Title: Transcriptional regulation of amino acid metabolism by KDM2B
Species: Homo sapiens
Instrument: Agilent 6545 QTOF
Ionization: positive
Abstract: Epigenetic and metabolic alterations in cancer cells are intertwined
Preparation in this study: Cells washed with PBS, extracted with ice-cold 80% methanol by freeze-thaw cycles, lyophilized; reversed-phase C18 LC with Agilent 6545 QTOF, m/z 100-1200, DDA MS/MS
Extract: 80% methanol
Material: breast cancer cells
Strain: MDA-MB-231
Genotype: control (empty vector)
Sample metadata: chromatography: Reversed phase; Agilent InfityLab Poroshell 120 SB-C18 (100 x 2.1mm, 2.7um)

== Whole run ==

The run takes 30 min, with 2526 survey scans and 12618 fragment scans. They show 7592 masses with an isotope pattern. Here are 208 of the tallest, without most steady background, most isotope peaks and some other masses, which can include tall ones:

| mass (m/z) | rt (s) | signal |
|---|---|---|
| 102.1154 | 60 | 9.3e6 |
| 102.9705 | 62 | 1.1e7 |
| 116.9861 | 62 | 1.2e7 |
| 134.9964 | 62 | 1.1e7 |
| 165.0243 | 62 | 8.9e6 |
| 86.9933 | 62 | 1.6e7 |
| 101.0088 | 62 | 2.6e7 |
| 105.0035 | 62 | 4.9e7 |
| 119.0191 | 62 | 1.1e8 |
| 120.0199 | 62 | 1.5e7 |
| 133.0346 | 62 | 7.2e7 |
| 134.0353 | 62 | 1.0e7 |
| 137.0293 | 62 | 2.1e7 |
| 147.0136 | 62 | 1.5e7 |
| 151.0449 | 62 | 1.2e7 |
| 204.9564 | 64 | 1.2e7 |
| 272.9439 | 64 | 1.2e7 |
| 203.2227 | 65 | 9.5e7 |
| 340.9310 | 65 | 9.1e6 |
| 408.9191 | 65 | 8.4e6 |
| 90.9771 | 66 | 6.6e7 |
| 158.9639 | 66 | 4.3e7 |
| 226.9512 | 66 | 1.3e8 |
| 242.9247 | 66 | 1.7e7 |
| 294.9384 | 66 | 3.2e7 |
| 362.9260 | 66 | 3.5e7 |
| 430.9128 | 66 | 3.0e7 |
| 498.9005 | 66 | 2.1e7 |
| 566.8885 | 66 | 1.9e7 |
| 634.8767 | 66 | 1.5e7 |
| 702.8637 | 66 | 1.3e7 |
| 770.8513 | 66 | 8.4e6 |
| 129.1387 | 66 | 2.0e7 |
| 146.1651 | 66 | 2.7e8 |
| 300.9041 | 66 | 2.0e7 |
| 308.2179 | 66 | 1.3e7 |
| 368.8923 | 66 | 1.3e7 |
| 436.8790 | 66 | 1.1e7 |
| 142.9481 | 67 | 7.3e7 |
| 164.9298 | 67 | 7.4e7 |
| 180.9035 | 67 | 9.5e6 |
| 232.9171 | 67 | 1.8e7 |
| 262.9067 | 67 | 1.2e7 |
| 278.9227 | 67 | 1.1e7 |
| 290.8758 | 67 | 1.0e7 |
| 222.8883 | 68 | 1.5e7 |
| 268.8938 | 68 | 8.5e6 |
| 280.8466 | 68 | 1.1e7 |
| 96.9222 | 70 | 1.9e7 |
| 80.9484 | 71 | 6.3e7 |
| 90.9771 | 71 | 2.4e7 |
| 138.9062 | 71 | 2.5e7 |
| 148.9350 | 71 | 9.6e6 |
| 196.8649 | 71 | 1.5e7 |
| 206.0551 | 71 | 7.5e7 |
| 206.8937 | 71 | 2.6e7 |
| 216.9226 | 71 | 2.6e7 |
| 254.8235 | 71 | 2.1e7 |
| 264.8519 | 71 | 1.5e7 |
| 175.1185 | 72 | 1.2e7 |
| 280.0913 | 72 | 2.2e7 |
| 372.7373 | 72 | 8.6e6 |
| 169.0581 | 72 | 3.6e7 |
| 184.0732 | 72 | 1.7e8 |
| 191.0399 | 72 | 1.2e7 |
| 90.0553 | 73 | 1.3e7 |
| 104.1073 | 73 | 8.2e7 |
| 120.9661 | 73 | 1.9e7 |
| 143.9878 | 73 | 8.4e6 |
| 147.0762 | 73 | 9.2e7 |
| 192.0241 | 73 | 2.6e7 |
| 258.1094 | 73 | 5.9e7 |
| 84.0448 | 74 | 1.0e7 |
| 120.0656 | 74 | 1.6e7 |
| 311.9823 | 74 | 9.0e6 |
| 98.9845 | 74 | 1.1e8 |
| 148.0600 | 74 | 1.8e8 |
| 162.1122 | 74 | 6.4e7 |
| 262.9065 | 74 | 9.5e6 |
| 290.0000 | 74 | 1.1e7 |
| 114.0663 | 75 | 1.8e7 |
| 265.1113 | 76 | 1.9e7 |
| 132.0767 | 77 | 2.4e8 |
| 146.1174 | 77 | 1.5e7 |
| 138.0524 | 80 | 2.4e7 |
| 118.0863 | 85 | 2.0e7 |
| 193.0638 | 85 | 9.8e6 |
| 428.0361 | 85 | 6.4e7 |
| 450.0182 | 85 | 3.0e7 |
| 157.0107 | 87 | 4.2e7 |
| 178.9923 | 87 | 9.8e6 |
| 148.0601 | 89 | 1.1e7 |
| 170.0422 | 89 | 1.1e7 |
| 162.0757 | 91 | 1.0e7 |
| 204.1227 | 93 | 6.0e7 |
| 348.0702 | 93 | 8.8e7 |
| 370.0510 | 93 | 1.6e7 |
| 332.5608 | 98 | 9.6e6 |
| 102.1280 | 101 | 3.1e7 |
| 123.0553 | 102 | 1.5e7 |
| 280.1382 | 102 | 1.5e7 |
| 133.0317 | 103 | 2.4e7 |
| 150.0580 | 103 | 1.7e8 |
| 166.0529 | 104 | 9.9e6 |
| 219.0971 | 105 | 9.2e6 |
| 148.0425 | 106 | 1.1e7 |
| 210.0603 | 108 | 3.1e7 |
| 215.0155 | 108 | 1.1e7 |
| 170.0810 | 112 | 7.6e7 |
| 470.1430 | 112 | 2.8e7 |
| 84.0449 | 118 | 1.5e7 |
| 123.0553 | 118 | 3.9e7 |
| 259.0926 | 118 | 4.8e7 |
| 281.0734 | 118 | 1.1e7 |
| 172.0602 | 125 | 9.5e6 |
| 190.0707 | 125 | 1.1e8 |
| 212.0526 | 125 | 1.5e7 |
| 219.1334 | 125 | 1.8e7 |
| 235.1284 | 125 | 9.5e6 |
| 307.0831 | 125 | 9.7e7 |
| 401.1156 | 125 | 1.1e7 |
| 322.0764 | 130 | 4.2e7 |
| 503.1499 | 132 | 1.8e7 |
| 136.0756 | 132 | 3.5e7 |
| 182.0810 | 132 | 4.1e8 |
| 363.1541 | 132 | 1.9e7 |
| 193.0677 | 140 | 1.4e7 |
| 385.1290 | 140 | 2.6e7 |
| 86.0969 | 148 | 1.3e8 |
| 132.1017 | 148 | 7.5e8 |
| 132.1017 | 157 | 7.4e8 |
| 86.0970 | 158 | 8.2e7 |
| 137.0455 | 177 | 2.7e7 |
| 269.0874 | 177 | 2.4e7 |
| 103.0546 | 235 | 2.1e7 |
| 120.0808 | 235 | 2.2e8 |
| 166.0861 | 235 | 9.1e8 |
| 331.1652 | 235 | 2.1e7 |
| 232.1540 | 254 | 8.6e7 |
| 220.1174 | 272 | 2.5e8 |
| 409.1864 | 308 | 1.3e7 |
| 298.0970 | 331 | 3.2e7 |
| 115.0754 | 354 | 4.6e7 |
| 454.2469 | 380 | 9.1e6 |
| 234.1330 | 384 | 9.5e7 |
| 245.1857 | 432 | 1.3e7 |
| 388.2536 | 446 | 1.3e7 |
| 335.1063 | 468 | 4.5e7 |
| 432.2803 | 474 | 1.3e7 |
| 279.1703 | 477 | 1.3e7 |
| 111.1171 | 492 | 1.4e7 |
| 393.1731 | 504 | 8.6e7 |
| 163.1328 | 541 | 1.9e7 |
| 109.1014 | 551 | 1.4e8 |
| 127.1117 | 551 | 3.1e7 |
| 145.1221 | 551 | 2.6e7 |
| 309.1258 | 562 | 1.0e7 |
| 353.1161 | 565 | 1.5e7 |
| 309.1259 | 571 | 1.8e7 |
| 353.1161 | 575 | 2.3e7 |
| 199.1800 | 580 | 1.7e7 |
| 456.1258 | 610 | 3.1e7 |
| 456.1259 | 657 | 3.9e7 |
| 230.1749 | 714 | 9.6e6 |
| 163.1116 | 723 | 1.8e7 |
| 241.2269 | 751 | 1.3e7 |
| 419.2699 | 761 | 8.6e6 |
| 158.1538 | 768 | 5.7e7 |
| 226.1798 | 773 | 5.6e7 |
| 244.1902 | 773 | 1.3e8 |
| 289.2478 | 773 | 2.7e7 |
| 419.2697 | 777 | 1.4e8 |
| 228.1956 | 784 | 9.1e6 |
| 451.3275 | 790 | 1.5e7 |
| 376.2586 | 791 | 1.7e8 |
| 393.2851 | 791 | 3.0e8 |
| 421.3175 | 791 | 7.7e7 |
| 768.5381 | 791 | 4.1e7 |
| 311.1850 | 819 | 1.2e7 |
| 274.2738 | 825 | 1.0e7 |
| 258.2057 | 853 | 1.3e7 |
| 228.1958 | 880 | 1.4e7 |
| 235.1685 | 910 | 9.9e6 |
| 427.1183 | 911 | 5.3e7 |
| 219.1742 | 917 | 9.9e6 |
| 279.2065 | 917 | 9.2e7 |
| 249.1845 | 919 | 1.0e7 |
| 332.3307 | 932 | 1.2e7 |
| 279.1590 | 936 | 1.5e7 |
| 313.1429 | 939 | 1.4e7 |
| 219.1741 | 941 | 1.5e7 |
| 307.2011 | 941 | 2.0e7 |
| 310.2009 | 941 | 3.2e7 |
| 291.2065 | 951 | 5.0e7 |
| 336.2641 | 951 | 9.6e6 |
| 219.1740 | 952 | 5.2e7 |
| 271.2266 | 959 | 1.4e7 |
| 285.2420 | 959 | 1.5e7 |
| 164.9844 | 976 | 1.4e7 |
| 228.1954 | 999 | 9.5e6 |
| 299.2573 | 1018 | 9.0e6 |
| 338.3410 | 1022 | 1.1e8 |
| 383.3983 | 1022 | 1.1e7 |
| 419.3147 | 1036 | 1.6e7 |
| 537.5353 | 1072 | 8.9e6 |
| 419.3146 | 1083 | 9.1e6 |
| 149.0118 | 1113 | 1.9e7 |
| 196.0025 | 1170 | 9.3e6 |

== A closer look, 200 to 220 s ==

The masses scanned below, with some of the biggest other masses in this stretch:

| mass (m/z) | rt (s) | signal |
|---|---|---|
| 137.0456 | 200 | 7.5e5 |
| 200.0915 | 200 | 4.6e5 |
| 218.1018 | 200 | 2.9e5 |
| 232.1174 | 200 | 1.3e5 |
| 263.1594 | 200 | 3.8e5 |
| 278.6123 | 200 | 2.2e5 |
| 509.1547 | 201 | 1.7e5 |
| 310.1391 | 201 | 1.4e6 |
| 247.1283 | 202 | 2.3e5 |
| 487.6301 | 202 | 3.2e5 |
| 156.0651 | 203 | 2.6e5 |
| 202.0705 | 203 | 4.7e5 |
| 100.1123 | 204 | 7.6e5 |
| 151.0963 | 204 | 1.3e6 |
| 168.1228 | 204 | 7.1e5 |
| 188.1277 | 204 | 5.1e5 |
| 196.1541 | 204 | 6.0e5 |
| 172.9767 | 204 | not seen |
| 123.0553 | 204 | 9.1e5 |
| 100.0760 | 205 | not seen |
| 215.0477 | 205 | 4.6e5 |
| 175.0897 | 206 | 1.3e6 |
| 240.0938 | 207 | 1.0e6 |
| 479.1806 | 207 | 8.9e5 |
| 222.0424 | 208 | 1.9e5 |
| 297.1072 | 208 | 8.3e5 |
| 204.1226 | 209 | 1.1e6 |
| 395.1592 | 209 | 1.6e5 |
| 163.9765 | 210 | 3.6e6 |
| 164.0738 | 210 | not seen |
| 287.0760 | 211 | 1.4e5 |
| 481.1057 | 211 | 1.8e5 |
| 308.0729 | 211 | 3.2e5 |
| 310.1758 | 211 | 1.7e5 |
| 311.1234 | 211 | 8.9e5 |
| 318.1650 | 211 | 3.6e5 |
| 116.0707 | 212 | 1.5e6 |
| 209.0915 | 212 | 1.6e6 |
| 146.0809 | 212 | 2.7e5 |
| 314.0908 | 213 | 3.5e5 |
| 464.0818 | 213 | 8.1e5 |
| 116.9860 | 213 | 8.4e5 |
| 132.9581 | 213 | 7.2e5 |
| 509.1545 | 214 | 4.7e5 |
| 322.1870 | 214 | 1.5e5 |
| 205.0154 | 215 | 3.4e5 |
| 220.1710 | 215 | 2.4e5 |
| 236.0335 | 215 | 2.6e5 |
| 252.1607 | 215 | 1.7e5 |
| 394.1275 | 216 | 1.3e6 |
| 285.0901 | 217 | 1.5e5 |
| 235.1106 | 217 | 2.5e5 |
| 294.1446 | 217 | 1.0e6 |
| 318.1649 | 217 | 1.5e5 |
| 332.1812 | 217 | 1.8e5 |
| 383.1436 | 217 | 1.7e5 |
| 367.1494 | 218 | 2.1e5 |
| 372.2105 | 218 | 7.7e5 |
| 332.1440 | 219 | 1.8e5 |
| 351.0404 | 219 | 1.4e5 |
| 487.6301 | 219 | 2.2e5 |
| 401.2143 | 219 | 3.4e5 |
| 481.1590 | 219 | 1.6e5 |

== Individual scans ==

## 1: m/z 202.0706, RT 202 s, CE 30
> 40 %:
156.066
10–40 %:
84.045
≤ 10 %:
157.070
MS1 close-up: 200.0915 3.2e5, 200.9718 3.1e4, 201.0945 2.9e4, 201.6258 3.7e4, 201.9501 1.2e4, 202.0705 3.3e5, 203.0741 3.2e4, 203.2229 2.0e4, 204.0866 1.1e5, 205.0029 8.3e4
Ion C8H12NO5+, likely [M+H]+ of C8H11NO5; structure open. Likely class: Carboxylic acids and derivatives.
Peaks: 156.066: C7H10NO3+ (loss of CH2O2); 84.045: C4H6NO+ (loss of C4H6O4)
Structure candidates for C8H11NO5 [M+H]+, most likely first: 25% 1-(1-carboxyethyl)-5-oxopyrrolidine-2-carboxylic acid, CC(C(=O)O)N1C(=O)CCC1C(=O)O; 5% 1-(2-carboxyethyl)-5-oxopyrrolidine-2-carboxylic acid, O=C(O)CCN1C(=O)CCC1C(=O)O; 70% something else

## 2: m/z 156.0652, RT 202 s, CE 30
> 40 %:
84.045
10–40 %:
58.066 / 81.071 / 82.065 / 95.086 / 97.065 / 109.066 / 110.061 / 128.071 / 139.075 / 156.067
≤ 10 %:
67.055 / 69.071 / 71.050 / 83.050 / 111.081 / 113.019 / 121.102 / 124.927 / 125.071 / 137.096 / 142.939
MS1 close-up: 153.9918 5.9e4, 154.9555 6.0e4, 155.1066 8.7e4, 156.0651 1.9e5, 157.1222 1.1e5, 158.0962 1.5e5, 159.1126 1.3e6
Ion formula C7H10NO3+; adduct and structure open.
Peaks: 156.067: precursor; 128.071: C6H10NO2+ (loss of CO); 110.061: C6H8NO+ (loss of CH2O2); 97.065: C6H9O+ (loss of CHNO2); 84.045: C4H6NO+ (loss of C3H4O2); 83.050: C5H7O+ (loss of C2H3NO2); 82.065: C5H8N+ (loss of C2H2O3); 81.071: C6H9+ (loss of CHNO3); 71.050: C4H7O+ (loss of C3H3NO2); 69.071: C5H9+ (loss of C2HNO3); 67.055: C5H7+ (loss of C2H3NO3); 58.066: C3H8N+ (loss of C4H2O3)

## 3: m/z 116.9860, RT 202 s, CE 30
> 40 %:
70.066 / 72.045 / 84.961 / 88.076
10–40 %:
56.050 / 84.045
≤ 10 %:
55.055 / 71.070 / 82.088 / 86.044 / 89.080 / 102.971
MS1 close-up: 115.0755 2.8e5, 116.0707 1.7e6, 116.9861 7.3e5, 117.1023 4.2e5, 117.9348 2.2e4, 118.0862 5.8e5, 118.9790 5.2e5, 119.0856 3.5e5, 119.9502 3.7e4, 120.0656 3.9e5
Precursor loses CH4O to 84.961. No formula scored well. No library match.

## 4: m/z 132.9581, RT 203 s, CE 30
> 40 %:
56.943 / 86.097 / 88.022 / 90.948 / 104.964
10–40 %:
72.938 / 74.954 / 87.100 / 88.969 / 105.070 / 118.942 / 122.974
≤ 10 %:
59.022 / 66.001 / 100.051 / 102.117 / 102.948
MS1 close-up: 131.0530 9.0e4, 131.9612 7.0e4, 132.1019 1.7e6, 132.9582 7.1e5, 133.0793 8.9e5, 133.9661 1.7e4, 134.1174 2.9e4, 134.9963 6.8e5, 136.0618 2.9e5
Likely inorganic or metal-containing ion. The spectrum may be mixed.

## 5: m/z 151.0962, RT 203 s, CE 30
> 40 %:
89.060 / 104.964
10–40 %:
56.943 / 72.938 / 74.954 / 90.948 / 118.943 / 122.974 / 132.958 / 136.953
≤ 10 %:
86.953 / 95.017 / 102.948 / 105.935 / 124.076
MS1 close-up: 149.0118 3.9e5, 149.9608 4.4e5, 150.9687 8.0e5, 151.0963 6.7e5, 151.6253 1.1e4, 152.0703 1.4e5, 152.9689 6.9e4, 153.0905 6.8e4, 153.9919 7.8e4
Likely inorganic or metal-containing ion. The spectrum may be mixed.

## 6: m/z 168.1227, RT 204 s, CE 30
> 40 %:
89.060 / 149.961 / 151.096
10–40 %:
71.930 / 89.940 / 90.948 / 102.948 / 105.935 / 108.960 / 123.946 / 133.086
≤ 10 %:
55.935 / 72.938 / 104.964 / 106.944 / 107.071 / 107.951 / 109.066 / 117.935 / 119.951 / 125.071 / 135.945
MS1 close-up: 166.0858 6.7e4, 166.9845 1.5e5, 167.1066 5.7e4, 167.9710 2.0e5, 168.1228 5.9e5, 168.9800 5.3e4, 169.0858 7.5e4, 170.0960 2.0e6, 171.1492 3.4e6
Tentatively Triethylene glycol, OCCOCCOCCO (C6H14O4, [M+NH4]+).

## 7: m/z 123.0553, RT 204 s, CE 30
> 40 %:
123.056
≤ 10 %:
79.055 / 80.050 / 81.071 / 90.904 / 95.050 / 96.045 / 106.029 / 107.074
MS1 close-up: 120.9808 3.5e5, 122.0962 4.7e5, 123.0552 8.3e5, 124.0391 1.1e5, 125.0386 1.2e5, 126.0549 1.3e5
[M+H]+ of C6H6N2O; probably Nicotinamide, NC(=O)c1cccnc1 or a near isomer. Likely class: Pyridines and derivatives.
Peaks: 123.056: precursor; 106.029: C6H4NO+ (loss of NH3); 96.045: C5H6NO+ (loss of HCN); 80.050: C5H6N+ (loss of HNCO)
Structure candidates for C6H6N2O [M+H]+, most likely first: 44% Nicotinamide, NC(=O)c1cccnc1; 5% Isonicotinamide, NC(=O)c1ccncc1; 51% something else

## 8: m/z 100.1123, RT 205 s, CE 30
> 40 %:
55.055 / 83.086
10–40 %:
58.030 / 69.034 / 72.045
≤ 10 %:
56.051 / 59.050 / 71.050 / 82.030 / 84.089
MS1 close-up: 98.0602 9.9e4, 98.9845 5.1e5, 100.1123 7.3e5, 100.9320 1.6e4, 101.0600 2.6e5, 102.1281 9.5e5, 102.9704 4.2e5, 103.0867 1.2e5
Ion formula C6H14N+; adduct and structure open.
Peaks: 83.086: C6H11+ (loss of NH3); 56.051: C3H6N+ (loss of C3H8); 55.055: C4H7+ (loss of C2H7N)

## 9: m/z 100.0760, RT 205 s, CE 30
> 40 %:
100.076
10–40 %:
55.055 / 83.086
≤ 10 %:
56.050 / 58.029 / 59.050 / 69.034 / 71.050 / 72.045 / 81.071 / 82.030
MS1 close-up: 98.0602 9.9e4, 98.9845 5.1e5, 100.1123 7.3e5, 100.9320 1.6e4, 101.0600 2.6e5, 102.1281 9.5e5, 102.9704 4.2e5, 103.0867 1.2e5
Tentative composition C5H10NO+.

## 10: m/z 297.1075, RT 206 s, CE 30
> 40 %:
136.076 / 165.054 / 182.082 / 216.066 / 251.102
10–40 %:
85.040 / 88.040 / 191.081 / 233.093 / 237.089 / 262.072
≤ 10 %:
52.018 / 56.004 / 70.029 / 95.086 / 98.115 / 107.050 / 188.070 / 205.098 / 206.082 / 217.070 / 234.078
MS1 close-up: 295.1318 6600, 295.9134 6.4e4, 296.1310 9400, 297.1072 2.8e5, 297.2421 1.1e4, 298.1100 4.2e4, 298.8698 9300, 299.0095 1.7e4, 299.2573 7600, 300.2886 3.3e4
[M+H]+ of C13H16N2O6; probably Aspartyltyrosine, NC(CC(=O)O)C(=O)NC(Cc1ccc(O)cc1)C(=O)O or a near isomer. Likely class: Carboxylic acids and derivatives.
Peaks: 262.072: C13H12NO5+ (loss of H2O + NH3); 237.089: C11H13N2O4+ (loss of C2H4O2); 233.093: C12H13N2O3+ (loss of CH2O2 + H2O); 216.066: C12H10NO3+; 206.082: C11H12NO3+ (loss of C2H5NO3); 205.098: C11H13N2O2+ (loss of C2H4O4); 188.070: C11H10NO2+ (loss of C2H7NO4); 182.082: C9H12NO3+ (loss of C4H5NO3); 165.054: C9H9O3+ (loss of C4H8N2O3); 136.076: C8H10NO+ (loss of C5H7NO5); 107.050: C7H7O+ (loss of C6H10N2O5); 88.040: C3H6NO2+; 85.040: C3H5N2O+; 70.029: C3H4NO+

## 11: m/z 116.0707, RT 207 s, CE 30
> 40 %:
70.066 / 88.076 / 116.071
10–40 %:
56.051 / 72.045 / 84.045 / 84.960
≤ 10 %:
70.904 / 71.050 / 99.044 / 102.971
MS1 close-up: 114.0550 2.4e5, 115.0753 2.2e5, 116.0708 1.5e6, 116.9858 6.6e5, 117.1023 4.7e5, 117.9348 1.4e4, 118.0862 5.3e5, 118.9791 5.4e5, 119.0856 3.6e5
Ion formula C5H10NO2+; adduct and structure open. May be an in-source fragment.
Peaks: 116.071: precursor; 99.044: C5H7O2+ (loss of NH3); 88.076: C4H10NO+ (loss of CO); 84.045: C4H6NO+ (loss of CH4O); 72.045: C3H6NO+ (loss of C2H4O); 71.050: C4H7O+ (loss of CH3NO); 70.066: C4H8N+ (loss of CH2O2); 56.051: C3H6N+ (loss of C2H4O2)

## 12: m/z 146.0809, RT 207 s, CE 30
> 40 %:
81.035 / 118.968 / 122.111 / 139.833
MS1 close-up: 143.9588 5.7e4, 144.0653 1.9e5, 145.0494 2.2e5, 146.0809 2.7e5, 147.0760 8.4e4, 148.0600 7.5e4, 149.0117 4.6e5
Ion formula C6H12NO3+; adduct and structure open. Much of the strong signal is not assigned to this ion.

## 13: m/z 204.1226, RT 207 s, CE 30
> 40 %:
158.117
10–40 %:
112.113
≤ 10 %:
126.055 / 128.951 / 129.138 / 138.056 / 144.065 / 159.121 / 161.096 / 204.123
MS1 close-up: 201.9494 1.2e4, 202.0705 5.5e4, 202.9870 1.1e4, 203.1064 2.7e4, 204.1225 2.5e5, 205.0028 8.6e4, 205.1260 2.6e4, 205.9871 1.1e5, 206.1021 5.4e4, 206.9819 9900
Ion formula C9H18NO4+; adduct and structure open. A better scan would help confirm this.

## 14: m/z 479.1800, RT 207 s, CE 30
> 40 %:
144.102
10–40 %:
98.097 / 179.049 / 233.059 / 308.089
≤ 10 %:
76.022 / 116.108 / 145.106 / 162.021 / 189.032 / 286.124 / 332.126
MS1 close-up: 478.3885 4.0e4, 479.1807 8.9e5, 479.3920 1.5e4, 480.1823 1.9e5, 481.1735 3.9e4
Ion C18H31N4O9S+, likely [M+H]+ of C18H30N4O9S; structure open.
Peaks: 144.102: C7H14NO2+; 98.097: C6H12N+

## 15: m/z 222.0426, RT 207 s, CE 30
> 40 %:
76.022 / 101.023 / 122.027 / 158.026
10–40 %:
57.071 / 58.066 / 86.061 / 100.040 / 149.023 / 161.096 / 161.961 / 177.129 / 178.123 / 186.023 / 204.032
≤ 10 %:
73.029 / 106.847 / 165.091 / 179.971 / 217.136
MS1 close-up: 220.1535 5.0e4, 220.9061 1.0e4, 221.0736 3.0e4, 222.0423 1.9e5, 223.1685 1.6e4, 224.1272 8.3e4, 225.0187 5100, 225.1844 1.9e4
Ion C7H12NO5S+, likely [M+H]+ of C7H11NO5S; structure open. Likely class: Carboxylic acids and derivatives.
Peaks: 186.023: C7H8NO3S+ (loss of 2 H2O); 122.027: C3H8NO2S+ (loss of C4H4O3); 101.023: C4H5O3+ (loss of C3H7NO2S); 100.040: C4H6NO2+ (loss of C3H6O3S); 86.061: C4H8NO+ (loss of C3H4O4S); 76.022: C2H6NS+ (loss of C5H6O5); 73.029: C3H5O2+ (loss of C4H7NO3S); 58.066: C3H8N+ (loss of C4H4O5S); 57.071: C4H9+ (loss of C3H3NO5S)
Structure candidates for C7H11NO5S [M+H]+, most likely first: 20% O=C(O)CCC(=O)NC(CS)C(=O)O (in silico); 80% something else

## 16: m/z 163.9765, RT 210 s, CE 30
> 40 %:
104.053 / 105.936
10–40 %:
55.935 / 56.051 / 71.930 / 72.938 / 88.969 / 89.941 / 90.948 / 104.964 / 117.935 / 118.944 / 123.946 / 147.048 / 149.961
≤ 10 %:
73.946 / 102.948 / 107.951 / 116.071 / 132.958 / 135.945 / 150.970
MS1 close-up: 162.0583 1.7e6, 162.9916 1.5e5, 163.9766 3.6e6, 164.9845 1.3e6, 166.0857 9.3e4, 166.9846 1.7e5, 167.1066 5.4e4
Likely inorganic or metal-containing ion.

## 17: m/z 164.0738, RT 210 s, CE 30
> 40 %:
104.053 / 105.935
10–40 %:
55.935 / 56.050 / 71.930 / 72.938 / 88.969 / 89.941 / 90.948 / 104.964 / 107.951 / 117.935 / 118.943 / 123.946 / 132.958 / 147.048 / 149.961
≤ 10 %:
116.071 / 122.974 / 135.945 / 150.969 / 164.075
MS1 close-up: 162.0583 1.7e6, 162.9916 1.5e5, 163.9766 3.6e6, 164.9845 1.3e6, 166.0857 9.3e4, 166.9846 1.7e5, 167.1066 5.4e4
Tentative composition C6H14NO2S+. Much of the strong signal is not assigned to this ion.

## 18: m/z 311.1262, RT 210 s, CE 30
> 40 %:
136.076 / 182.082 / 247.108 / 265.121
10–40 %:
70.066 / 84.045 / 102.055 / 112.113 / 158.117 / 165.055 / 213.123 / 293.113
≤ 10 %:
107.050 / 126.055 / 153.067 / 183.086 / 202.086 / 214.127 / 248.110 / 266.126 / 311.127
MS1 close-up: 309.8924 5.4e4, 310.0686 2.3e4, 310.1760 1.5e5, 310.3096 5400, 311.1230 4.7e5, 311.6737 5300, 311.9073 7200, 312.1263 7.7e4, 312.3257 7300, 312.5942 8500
Ion C11H23N2O6S+, likely [M+H]+ of C11H22N2O6S; structure open. Likely class: Carboxylic acids and derivatives. A better scan would help confirm this.
Peaks: 311.127: precursor; 213.123: C10H17N2O3+; 182.082: C9H12NO3+; 165.055: C9H9O3+; 153.067: C7H9N2O2+; 136.076: C8H10NO+; 126.055: C6H8NO2+; 112.113: C7H14N+ (loss of C4H9NO6S); 107.050: C7H7O+; 102.055: C4H8NO2+; 84.045: C4H6NO+; 70.066: C4H8N+

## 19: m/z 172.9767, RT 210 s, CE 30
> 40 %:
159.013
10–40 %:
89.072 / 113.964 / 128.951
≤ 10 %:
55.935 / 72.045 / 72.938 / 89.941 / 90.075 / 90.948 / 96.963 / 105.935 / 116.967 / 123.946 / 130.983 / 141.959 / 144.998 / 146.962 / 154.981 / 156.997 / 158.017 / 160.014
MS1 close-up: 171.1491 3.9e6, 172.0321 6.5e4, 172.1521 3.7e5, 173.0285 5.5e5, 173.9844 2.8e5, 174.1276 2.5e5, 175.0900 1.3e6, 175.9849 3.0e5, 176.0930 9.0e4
Likely inorganic or metal-containing ion.

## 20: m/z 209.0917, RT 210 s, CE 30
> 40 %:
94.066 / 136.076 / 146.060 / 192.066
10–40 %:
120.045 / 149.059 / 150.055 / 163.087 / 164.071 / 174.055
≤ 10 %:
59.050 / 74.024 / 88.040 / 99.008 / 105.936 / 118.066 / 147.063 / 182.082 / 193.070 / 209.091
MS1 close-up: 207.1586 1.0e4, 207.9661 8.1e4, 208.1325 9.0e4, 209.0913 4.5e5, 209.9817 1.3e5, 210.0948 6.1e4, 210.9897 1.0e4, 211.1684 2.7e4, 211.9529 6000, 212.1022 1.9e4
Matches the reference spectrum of Kynurenine. Formula C10H12N2O3, ion [M+H]+, structure C(=O)(CC(N)C(=O)O)c1ccccc1N.
Peaks: 209.091: precursor; 192.066: C10H10NO3+ (loss of NH3); 164.071: C9H10NO2+ (loss of CH3NO); 163.087: C9H11N2O+ (loss of CH2O2); 150.055: C8H8NO2+ (loss of C2H5NO); 146.060: C9H8NO+ (loss of CH5NO2); 136.076: C8H10NO+ (loss of C2H3NO2); 120.045: C7H6NO+ (loss of C3H7NO2); 118.066: C8H8N+ (loss of C2H5NO3); 99.008: C4H3O3+ (loss of C6H10N2); 94.066: C6H8N+ (loss of C4H5NO3); 88.040: C3H6NO2+ (loss of C7H7NO); 74.024: C2H4NO2+ (loss of C8H9NO)

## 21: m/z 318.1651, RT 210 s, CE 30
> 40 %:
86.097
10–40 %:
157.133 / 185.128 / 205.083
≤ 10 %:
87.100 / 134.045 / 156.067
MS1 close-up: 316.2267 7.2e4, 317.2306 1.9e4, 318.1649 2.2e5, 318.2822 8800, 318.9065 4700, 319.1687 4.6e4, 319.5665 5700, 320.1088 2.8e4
Ion C13H24N3O6+, likely [M+H]+ of C13H23N3O6; structure open.
Peaks: 205.083: C7H13N2O5+ (loss of C6H11NO); 157.133: C8H17N2O+ (loss of C5H7NO5); 134.045: C4H8NO4+ (loss of C9H16N2O2); 86.097: C5H12N+

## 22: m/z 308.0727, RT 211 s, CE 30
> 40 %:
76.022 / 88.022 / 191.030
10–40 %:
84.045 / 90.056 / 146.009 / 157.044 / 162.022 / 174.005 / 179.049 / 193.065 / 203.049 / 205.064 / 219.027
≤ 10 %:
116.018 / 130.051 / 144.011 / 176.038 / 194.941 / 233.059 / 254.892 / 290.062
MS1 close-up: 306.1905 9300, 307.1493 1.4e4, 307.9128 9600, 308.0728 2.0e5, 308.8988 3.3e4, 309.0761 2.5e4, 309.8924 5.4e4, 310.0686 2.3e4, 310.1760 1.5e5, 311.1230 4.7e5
Ion C10H18N3O4S2+, likely [M+H]+ of C10H17N3O4S2; structure open. Likely class: Carboxylic acids and derivatives.
Peaks: 233.059: C8H13N2O4S+ (loss of C2H5NS); 219.027: C7H11N2O2S2+ (loss of C3H7NO2); 205.064: C7H13N2O3S+ (loss of C3H5NOS); 203.049: C7H11N2O3S+ (loss of C3H7NOS); 193.065: C6H13N2O3S+ (loss of C4H5NOS); 179.049: C5H11N2O3S+ (loss of C5H7NOS); 176.038: C6H10NO3S+ (loss of C4H8N2OS); 174.005: C6H8NOS2+ (loss of C4H10N2O3); 162.022: C5H8NO3S+ (loss of C5H10N2OS); 157.044: C6H9N2OS+ (loss of C4H9NO3S); 144.011: C5H6NO2S+ (loss of C5H12N2O2S); 130.051: C5H8NO3+ (loss of C5H10N2OS2); 116.018: C4H6NOS+ (loss of C6H12N2O3S); 90.056: C3H8NO2+; 88.022: C3H6NS+; 84.045: C4H6NO+; 76.022: C2H6NS+
Structure candidates for C10H17N3O4S2 [M+H]+, most likely first: 19% CC(NC(=O)C(CS)NC(=O)C1CSCN1)C(=O)O (in silico); 81% something else

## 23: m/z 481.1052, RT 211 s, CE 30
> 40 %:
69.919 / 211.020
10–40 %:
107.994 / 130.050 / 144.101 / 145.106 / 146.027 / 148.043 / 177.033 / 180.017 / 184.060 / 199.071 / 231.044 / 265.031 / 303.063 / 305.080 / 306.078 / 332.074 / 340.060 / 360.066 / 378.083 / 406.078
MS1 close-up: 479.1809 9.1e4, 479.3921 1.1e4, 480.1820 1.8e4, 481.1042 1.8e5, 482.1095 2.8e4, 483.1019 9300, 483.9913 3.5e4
Tentatively N(6)-(1,2-dicarboxyethyl)-AMP, O=C(O)CC(Nc1ncnc2c1ncn2C1OC(COP(=O)(O)O)C(O)C1O)C(=O)O or a related isomer (C14H18N5O11P, [M+NH4]+). This ion alone may not settle the call.
Peaks: 406.078: C12H17N5O9P+ (loss of C2H5NO2); 378.083: C11H17N5O8P+ (loss of C3H5NO3); 211.020: C4H7N2O8+; 144.101: C7H14NO2+; 130.050: C5H8NO3+

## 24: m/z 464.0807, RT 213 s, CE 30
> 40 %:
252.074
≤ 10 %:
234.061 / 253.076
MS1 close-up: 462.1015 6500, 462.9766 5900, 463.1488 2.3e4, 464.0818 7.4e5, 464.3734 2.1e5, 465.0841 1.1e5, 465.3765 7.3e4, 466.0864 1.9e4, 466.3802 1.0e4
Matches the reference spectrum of 2-[[9-[(2S,3S,4R,5R)-3,4-dihydroxy-5-(phosphonooxymethyl)oxolan-2-yl]purin-6-yl]amino]butanedioic acid. Formula C14H18N5O11P, ion [M+H]+, structure O1C(COP(=O)(O)O)C(O)C(O)C1n1cnc2c(NC(CC(=O)O)C(=O)O)ncnc21.

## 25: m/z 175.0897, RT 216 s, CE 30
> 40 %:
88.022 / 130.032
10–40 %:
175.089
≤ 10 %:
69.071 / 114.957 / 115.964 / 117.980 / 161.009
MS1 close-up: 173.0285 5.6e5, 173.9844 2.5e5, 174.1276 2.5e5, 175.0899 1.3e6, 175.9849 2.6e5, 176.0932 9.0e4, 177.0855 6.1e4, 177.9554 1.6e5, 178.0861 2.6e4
Ion C7H15N2OS+, likely [M+H]+ of C7H14N2OS; structure open.
Peaks: 175.089: precursor; 130.032: C5H8NOS+ (loss of C2H7N); 88.022: C3H6NS+ (loss of C4H9NO)
Structure candidates for C7H14N2OS [M+H]+, most likely first: 37% N,N-dimethylmorpholine-4-carbothioamide, CN(C)C(=S)N1CCOCC1; 63% something else

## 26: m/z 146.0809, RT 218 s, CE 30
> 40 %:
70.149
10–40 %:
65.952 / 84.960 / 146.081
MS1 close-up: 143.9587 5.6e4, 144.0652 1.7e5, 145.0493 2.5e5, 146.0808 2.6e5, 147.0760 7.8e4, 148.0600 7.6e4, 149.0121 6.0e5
Ion formula C6H12NO3+; adduct and structure open. A better scan would help confirm this. Much of the strong signal is not assigned to this ion.

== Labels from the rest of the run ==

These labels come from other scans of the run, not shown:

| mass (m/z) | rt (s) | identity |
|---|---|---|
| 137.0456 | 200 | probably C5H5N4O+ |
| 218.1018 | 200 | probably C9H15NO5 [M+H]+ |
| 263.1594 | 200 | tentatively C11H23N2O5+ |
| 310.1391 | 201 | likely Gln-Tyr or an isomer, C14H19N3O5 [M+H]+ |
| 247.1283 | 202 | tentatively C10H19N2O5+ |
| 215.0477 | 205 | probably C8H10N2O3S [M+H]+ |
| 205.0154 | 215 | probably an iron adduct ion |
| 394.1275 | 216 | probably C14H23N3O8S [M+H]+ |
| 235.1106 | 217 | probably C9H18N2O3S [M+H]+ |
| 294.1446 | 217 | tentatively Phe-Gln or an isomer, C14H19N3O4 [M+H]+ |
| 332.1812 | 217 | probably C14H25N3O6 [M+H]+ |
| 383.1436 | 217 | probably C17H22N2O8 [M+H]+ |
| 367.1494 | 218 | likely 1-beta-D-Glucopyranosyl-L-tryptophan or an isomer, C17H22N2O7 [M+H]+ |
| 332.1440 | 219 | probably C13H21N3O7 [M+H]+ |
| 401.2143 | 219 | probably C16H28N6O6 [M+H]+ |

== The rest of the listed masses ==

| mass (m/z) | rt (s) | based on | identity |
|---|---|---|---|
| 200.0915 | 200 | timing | probably [M+H-H2O]+ of the molecule that gives 218.1018 (C9H15NO5) |
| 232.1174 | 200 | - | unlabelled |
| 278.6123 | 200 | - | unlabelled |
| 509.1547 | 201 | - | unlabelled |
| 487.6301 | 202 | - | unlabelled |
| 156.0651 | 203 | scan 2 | C7H10NO3+ |
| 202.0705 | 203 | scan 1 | probably C8H11NO5 [M+H]+ |
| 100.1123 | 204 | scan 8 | C6H14N+ |
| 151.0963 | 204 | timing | probably [M+H]+ of the molecule that gives 168.1228 (tentatively Triethylene glycol), usually a lab contaminant |
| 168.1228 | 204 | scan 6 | tentatively Triethylene glycol, C6H14O4 [M+NH4]+, usually a lab contaminant |
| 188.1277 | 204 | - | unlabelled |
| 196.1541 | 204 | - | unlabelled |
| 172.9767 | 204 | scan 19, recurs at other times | probably an inorganic or metal-containing ion (not in the survey scan, so doubtful) (perhaps background, or a peak's tail) |
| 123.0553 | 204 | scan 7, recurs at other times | likely Nicotinamide or an isomer, C6H6N2O [M+H]+ (perhaps background, or a peak's tail) |
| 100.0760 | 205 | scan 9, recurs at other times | tentatively C5H10NO+ (not in the survey scan, so doubtful) (perhaps background, or a peak's tail) |
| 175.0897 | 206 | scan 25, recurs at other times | probably C7H14N2OS [M+H]+ (perhaps background, or a peak's tail) |
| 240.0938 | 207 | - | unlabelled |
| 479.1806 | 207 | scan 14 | probably C18H30N4O9S [M+H]+ |
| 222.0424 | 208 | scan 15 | probably C7H11NO5S [M+H]+ |
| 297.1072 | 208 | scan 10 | likely Aspartyltyrosine or an isomer, C13H16N2O6 [M+H]+ |
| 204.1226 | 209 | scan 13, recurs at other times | probably C9H18NO4+ (perhaps background, or a peak's tail) |
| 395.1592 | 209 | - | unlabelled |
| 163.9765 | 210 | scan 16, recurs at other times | probably an inorganic or metal-containing ion (perhaps background, or a peak's tail) |
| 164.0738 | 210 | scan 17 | tentatively C6H14NO2S+ (the spectrum may be mixed) (not in the survey scan, so doubtful) |
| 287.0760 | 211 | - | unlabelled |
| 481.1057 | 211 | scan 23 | tentatively N(6)-(1,2-dicarboxyethyl)-AMP or an isomer, C14H18N5O11P [M+NH4]+ |
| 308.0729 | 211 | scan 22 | probably C10H17N3O4S2 [M+H]+ |
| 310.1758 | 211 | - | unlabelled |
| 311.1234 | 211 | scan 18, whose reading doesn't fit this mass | unlabelled |
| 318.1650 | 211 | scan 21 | probably C13H23N3O6 [M+H]+ |
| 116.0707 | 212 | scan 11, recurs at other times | C5H10NO2+ (perhaps background, or a peak's tail) |
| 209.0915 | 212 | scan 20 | putatively Kynurenine, C10H12N2O3 [M+H]+ |
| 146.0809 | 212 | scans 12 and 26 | probably C6H12NO3+ (the spectrum may be mixed) |
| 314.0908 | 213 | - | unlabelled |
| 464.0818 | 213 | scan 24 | putatively 2-[[9-[(2S,3S,4R,5R)-3,4-dihydroxy-5-(phosphonooxymethyl)oxolan-2-yl]purin-6-yl]amino]butanedioic acid, C14H18N5O11P [M+H]+ |
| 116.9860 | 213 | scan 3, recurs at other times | unlabelled (perhaps background, or a peak's tail) |
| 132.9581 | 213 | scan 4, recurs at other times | probably an inorganic or metal-containing ion (perhaps background, or a peak's tail) |
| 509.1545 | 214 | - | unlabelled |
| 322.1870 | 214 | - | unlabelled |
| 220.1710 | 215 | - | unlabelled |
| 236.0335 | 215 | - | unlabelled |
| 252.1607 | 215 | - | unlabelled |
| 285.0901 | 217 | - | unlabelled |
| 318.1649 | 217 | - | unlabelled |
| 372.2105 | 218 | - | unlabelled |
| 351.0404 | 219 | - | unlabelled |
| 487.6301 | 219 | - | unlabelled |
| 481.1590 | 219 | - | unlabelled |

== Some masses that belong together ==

- At 200 s, 2 masses probably come from one molecule, C9H15NO5: 218.1018 [M+H]+ and 200.0915 [M+H-H2O]+.
- At 204 s, 2 masses probably come from one molecule, tentatively Triethylene glycol (C6H14O4), usually a lab contaminant: 168.1228 [M+NH4]+ and 151.0963 [M+H]+.